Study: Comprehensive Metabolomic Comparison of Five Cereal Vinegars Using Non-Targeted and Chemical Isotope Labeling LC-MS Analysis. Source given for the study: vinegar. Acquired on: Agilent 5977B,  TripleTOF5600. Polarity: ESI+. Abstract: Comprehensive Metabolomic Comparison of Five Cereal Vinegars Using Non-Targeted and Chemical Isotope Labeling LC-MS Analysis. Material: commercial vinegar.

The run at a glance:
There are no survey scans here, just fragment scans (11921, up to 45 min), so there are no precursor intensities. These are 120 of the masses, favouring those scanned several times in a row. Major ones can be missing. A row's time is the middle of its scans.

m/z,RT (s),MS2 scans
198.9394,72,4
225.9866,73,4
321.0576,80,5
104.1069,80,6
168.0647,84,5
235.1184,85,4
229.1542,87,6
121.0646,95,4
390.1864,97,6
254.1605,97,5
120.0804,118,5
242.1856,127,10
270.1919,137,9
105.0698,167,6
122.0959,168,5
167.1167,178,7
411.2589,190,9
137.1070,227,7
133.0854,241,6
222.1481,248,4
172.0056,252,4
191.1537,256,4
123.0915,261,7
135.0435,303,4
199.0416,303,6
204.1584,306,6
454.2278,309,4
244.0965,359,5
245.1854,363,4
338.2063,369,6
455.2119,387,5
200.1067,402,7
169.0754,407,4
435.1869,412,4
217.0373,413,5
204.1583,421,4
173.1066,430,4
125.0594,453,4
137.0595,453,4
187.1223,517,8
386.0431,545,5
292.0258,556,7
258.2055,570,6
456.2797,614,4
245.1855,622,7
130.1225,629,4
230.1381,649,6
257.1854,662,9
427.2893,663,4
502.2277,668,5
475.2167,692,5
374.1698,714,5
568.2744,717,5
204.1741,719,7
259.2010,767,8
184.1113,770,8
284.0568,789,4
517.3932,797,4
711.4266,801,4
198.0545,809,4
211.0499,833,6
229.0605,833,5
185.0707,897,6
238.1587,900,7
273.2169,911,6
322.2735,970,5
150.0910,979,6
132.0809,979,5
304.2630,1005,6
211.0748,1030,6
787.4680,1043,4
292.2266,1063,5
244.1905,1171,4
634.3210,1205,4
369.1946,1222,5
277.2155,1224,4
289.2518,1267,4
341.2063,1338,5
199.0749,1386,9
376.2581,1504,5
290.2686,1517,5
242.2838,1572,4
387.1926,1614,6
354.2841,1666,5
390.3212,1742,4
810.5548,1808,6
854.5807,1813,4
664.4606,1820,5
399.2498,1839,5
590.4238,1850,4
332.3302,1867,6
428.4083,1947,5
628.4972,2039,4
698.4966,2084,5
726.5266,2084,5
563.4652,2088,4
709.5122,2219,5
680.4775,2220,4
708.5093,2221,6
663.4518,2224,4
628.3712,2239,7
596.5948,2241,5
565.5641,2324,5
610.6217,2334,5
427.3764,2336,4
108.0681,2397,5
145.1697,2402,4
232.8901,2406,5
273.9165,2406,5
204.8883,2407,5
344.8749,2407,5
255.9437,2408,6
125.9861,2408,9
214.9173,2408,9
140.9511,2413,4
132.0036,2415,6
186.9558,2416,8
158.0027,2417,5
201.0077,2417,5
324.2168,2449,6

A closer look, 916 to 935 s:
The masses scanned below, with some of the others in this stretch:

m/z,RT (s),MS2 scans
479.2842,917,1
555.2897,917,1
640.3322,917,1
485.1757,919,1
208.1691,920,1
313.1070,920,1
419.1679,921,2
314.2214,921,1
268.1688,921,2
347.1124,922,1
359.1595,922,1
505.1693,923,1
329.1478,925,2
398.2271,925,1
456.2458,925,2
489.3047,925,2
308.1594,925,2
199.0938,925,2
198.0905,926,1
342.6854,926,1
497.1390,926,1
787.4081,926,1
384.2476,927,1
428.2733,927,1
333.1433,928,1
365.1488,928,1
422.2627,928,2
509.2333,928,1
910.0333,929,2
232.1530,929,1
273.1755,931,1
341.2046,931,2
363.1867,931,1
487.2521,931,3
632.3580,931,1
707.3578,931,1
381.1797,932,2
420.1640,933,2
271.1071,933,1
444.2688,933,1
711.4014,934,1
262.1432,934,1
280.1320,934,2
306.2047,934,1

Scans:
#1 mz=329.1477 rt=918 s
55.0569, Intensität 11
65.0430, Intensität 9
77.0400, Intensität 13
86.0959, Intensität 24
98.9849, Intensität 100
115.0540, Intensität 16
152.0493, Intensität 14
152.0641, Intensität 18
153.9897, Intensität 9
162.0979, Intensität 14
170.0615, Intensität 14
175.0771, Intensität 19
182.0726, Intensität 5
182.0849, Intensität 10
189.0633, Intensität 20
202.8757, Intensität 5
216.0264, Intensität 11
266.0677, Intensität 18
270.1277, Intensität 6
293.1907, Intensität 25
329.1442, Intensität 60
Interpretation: Small ions: 115.0540 C9H7+, 86.0959 C5H12N+. Possible markers: 86.0959 (leucine or isoleucine immonium).

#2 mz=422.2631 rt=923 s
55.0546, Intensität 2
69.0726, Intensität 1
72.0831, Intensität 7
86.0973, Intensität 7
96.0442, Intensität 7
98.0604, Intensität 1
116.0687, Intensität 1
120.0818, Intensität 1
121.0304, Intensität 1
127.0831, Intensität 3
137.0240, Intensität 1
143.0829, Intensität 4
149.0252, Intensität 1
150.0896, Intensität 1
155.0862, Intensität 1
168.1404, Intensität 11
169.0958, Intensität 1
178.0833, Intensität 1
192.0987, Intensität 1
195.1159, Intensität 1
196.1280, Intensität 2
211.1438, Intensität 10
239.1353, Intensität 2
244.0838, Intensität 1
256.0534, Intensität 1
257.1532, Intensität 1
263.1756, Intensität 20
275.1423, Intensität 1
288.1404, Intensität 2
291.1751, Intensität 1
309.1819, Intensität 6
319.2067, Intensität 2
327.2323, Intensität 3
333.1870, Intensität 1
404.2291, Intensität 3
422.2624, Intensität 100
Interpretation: Best ion formula, uncertain: C22H36N3O5+. (p = 0.64).
Annotated peaks: m/z 422.2624 precursor; m/z 404.2291 C22H32N2O5+•; m/z 327.2323 C20H29N3O+•; m/z 309.1819 C16H25N2O4+; m/z 291.1751 C21H23O+; m/z 275.1423 C20H19O+; m/z 263.1756 C15H23N2O2+; m/z 257.1532 C17H21O2+; m/z 211.1438 C11H19N2O2+; m/z 196.1280 C6H18N3O4+; m/z 195.1159 C15H15+; m/z 192.0987 C6H14N3O4+; m/z 178.0833 C5H12N3O4+; m/z 155.0862 C12H11+; m/z 137.0240 C7H5O3+; m/z 120.0818 C8H10N+; m/z 98.0604 C5H8NO+; m/z 96.0442 C5H6NO+; m/z 86.0973 C5H12N+; m/z 55.0546 C4H7+

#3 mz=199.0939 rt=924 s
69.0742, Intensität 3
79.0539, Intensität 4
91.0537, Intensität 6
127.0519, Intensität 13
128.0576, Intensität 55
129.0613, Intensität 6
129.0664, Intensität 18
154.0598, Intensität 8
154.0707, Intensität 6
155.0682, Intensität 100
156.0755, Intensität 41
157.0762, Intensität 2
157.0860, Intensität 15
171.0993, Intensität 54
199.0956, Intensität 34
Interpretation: Composition C13H12NO+; not identified further. The selected precursor is its M+1 isotope peak.

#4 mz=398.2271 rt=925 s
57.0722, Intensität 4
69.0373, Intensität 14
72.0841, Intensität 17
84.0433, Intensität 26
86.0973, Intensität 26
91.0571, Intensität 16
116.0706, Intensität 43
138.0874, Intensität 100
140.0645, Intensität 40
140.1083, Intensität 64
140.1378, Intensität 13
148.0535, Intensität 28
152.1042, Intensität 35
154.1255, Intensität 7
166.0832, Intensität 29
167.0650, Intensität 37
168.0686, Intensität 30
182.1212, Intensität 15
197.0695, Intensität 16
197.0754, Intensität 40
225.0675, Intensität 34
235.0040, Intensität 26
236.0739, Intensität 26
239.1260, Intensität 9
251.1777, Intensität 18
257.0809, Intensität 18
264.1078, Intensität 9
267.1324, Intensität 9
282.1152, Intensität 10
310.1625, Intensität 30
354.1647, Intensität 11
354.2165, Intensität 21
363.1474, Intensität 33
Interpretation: Small ions: 116.0706 C5H10NO2+, 86.0973 C5H12N+. Possible markers: 86.0973 (leucine or isoleucine immonium).

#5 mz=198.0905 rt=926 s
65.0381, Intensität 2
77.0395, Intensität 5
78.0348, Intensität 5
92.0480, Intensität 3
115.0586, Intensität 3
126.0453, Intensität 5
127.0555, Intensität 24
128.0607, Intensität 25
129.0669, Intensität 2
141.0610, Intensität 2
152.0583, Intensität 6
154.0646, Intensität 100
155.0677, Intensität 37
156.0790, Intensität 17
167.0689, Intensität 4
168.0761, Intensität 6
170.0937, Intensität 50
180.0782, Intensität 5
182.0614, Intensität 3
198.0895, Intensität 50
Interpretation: Best ion formula, uncertain: C13H12NO+. The call may need more than this one scan.

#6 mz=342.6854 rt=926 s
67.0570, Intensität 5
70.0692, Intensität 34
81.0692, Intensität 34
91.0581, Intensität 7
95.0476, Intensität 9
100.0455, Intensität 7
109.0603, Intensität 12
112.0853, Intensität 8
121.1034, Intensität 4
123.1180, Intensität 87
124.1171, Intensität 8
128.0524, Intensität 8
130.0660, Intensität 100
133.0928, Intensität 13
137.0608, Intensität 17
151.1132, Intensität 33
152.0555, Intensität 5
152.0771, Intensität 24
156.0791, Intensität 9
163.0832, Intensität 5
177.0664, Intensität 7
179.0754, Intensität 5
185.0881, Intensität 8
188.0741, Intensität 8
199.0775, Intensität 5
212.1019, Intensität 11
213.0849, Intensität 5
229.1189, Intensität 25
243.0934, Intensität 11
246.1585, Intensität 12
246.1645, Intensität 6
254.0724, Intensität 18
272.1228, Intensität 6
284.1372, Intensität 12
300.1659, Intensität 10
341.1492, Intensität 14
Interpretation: Small ions: 137.0608 C8H9O2+, 130.0660 C9H8N+, 123.1180 C9H15+. Possible markers: 130.0660 (indole methylene).

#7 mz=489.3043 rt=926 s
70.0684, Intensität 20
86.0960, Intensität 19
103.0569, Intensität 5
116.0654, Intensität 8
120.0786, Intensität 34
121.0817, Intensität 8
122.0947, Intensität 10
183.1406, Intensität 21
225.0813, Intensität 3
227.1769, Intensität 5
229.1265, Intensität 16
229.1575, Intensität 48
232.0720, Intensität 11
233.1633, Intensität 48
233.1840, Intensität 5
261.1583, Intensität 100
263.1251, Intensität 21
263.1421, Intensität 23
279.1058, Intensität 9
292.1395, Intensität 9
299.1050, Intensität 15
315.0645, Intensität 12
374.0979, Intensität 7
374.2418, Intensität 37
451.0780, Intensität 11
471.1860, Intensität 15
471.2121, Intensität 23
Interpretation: Best ion formula, uncertain: C26H41N4O5+. (p = 0.57).
Annotated peaks: m/z 374.2418 C21H32N3O3+; m/z 263.1251 C13H17N3O3+•; m/z 261.1583 C15H21N2O2+; m/z 232.0720 C11H10N3O3+; m/z 227.1769 C12H23N2O2+; m/z 86.0960 C5H12N+

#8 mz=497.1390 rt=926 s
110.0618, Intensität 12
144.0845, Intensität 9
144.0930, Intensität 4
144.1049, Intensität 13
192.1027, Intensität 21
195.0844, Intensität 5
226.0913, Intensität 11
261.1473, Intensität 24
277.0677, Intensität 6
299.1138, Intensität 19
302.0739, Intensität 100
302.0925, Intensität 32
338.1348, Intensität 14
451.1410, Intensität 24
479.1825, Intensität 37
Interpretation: Best ion formula, uncertain: C24H26NaO10+. Another ion of the same compound would help confirm this.

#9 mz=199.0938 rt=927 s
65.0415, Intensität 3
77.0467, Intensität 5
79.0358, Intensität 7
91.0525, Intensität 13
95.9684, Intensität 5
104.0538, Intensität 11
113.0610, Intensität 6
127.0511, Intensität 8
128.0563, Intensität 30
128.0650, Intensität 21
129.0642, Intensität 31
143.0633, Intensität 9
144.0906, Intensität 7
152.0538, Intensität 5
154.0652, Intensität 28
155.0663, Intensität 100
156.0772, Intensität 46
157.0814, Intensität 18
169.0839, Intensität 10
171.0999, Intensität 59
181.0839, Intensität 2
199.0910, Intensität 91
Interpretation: Best ion formula, uncertain: C13H12NO+. The selected precursor is its M+1 isotope peak.

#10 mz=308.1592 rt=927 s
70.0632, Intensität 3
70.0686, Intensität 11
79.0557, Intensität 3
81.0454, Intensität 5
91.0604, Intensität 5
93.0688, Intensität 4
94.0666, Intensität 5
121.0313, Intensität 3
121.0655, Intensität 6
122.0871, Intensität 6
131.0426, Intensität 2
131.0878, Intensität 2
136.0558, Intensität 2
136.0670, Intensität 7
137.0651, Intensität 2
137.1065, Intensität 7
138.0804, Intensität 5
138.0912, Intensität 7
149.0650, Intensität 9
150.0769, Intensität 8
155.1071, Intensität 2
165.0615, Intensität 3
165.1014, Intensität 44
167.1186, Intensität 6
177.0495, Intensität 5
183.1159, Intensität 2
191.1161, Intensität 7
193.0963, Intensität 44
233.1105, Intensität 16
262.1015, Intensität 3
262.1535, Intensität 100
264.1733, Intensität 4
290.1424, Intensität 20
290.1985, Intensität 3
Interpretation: C15H22N3O4+; most likely C15H21N3O4 as [M+H]+. No structure assigned. (p = 0.91). Likely class: Carboxylic acids and derivatives.
Annotated peaks: m/z 262.1535 C14H20N3O2+ (CH2O2 lost); m/z 193.0963 C10H13N2O2+; m/z 167.1186 C9H15N2O+; m/z 165.1014 C9H13N2O+; m/z 150.0769 C5H12NO4+; m/z 138.0912 C8H12NO+; m/z 137.1065 C8H13N2+; m/z 121.0655 C8H9O+; m/z 93.0688 C7H9+; m/z 81.0454 C4H5N2+

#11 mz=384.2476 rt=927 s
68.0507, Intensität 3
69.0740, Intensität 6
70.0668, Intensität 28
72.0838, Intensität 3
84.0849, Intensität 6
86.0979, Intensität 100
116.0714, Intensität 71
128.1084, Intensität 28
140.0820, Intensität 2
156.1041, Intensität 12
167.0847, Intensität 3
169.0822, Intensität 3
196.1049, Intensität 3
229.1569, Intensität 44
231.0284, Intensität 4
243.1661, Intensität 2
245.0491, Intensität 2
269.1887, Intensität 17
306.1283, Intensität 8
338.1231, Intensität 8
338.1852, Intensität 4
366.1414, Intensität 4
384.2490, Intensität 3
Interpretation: Best ion formula, uncertain: C19H34N3O5+. Another ion of the same compound would help confirm this.

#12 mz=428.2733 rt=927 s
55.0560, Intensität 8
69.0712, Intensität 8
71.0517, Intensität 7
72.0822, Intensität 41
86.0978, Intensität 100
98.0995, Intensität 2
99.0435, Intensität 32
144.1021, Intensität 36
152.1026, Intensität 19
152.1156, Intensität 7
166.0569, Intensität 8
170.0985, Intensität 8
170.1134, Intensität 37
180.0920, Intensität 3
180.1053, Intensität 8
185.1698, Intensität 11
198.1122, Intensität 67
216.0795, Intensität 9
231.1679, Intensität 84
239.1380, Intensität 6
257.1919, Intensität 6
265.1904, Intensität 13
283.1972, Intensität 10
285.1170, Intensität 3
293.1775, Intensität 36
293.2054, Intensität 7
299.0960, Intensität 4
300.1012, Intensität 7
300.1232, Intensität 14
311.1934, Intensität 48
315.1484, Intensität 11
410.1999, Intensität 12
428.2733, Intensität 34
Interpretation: Best ion formula, uncertain: C21H38N3O6+. Another ion of the same compound would help confirm this.

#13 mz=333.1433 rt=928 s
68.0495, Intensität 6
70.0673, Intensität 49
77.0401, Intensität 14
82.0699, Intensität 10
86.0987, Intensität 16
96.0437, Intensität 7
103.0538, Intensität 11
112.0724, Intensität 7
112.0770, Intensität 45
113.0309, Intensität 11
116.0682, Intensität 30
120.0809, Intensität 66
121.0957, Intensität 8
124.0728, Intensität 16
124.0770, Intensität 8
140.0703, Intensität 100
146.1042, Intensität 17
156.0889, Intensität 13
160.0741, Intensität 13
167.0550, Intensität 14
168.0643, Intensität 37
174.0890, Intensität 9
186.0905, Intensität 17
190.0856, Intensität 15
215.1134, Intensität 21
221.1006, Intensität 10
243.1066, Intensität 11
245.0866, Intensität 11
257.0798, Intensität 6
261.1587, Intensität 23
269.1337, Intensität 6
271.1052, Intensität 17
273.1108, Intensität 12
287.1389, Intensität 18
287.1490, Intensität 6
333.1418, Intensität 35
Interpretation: Neutral losses: CH2O2 to 287.1389. Small ions: 120.0809 C8H10N+, 103.0538 C8H7+, 68.0495 C4H6N+. Possible markers: 120.0809 (phenylalanine immonium).

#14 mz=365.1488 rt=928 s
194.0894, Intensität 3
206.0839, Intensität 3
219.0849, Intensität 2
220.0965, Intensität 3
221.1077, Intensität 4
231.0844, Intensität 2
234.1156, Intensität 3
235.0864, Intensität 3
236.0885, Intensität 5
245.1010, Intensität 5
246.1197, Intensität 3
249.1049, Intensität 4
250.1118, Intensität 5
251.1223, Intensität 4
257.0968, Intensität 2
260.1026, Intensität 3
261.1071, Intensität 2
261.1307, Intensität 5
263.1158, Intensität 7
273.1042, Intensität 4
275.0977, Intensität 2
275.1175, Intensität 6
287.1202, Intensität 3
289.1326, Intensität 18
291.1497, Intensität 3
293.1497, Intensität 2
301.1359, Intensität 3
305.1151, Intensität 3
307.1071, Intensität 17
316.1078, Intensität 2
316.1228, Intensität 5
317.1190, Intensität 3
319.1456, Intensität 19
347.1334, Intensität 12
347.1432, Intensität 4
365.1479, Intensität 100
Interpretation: C21H21N2O4+; most likely C21H20N2O4 as [M+H]+. No structure assigned. (p = 0.81).
Chance of each structure for C21H20N2O4 [M+H]+: CCOC(=O)CN1C(=O)C(O)(c2c(C)[nH]c3ccccc23)c2ccccc21 (0.20); other (0.80)
Annotated peaks: m/z 365.1479 precursor; m/z 319.1456 C20H19N2O2+ (CH2O2 lost); m/z 316.1228 C20H16N2O2+•; m/z 307.1071 C18H15N2O3+ (C3H6O lost); m/z 301.1359 C20H17N2O+ (CH2O2 + H2O lost); m/z 291.1497 C19H19N2O+ (C2H2O3 lost); m/z 289.1326 C19H17N2O+ (C2H4O3 lost); m/z 275.1175 C18H15N2O+ (C3H6O3 lost); m/z 273.1042 C18H13N2O+ (C3H8O3 lost); m/z 263.1158 C14H17NO4+•; m/z 257.0968 C19H13O+; m/z 250.1118 C16H14N2O+•; m/z 235.0864 C15H11N2O+; m/z 234.1156 C16H14N2+•; m/z 221.1077 C15H13N2+; m/z 220.0965 C12H14NO3+; m/z 206.0839 C14H10N2+•

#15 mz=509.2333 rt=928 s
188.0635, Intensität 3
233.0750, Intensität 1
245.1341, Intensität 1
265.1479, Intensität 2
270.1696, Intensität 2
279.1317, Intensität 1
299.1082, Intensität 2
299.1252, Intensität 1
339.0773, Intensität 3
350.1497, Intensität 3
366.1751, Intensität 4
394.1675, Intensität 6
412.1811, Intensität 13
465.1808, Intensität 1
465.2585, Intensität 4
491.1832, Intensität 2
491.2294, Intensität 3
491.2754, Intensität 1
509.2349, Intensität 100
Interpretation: C25H34N4NaO6+; most likely C25H34N4O6 as [M+Na]+. No structure assigned. Another ion of the same compound would help confirm this. (p = 0.89).
Annotated peaks: m/z 509.2349 precursor; m/z 491.2294 C25H32N4NaO5+ (H2O lost); m/z 394.1675 C23H24NO5+; m/z 366.1751 C16H27N2NaO6+•; m/z 265.1479 C18H19NO+•; m/z 245.1341 C19H17+; m/z 233.0750 C6H14N2NaO6+; m/z 188.0635 C4H11N3NaO4+

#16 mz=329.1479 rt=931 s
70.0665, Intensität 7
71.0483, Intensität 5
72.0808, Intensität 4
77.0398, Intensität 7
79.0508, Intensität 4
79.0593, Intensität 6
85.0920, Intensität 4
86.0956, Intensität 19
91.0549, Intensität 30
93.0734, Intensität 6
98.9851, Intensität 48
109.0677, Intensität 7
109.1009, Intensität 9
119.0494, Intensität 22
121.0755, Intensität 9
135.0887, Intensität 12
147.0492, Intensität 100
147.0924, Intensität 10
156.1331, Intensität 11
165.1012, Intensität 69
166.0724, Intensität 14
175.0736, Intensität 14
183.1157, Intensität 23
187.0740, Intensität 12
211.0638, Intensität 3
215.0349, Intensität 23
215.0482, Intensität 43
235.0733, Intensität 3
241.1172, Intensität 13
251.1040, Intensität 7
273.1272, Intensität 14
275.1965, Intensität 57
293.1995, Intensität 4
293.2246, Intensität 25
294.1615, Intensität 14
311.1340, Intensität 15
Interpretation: Small ions: 121.0755 C7H9N2+, 109.1009 C8H13+, 91.0549 C7H7+, 86.0956 C5H12N+. Possible markers: 91.0549 (benzyl or tropylium), 86.0956 (leucine or isoleucine immonium).

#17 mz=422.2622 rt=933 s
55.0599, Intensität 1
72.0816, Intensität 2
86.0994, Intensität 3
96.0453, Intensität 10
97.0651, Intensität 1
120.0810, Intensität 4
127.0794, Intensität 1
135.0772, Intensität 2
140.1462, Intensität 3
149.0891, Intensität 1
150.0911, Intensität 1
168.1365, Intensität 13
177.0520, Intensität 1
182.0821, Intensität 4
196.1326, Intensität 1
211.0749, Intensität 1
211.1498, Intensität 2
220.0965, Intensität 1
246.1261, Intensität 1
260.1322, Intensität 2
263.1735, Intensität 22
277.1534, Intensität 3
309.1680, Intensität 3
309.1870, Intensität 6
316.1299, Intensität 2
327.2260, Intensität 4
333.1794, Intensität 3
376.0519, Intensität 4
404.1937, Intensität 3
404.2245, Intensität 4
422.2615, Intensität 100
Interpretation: Small ions: 120.0810 C8H10N+, 96.0453 C5H6NO+, 72.0816 C4H10N+. Possible markers: 120.0810 (phenylalanine immonium).

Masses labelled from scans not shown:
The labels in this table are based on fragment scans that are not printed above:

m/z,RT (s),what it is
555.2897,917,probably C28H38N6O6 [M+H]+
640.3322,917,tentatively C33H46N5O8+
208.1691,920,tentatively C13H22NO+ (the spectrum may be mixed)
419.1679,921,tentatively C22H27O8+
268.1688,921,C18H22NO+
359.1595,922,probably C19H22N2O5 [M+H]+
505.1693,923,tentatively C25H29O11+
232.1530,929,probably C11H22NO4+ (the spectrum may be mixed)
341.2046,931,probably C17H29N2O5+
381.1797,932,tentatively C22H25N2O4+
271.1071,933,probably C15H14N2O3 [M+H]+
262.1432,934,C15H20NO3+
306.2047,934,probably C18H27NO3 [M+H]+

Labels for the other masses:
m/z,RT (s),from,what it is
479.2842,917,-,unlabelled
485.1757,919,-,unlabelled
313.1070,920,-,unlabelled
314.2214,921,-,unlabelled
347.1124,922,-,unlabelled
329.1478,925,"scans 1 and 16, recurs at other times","unlabelled (perhaps background, or a peak's tail)"
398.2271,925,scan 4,unlabelled
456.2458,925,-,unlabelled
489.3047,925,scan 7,tentatively C26H41N4O5+
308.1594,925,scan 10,probably C15H21N3O4 [M+H]+
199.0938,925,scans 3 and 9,perhaps an isotope peak of C13H12NO+
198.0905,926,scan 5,tentatively C13H12NO+
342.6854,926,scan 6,unlabelled
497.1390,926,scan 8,tentatively C24H26NaO10+
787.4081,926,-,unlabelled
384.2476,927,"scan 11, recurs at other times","tentatively C19H34N3O5+ (perhaps background, or a peak's tail)"
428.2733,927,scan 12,tentatively C21H38N3O6+
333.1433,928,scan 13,unlabelled
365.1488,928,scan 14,probably C21H20N2O4 [M+H]+
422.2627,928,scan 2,tentatively C22H36N3O5+
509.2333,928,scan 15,probably C25H34N4O6 [M+Na]+
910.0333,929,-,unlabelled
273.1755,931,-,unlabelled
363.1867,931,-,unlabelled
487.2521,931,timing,probably [M+H]+ of the molecule that gives 509.2333 (C25H34N4O6)
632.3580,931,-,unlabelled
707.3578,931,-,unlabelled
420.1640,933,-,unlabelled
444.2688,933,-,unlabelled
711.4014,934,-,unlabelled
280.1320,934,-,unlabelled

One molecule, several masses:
- At 928 s, 2 masses probably come from one molecule, C25H34N4O6: 509.2333 [M+Na]+ and 487.2521 [M+H]+.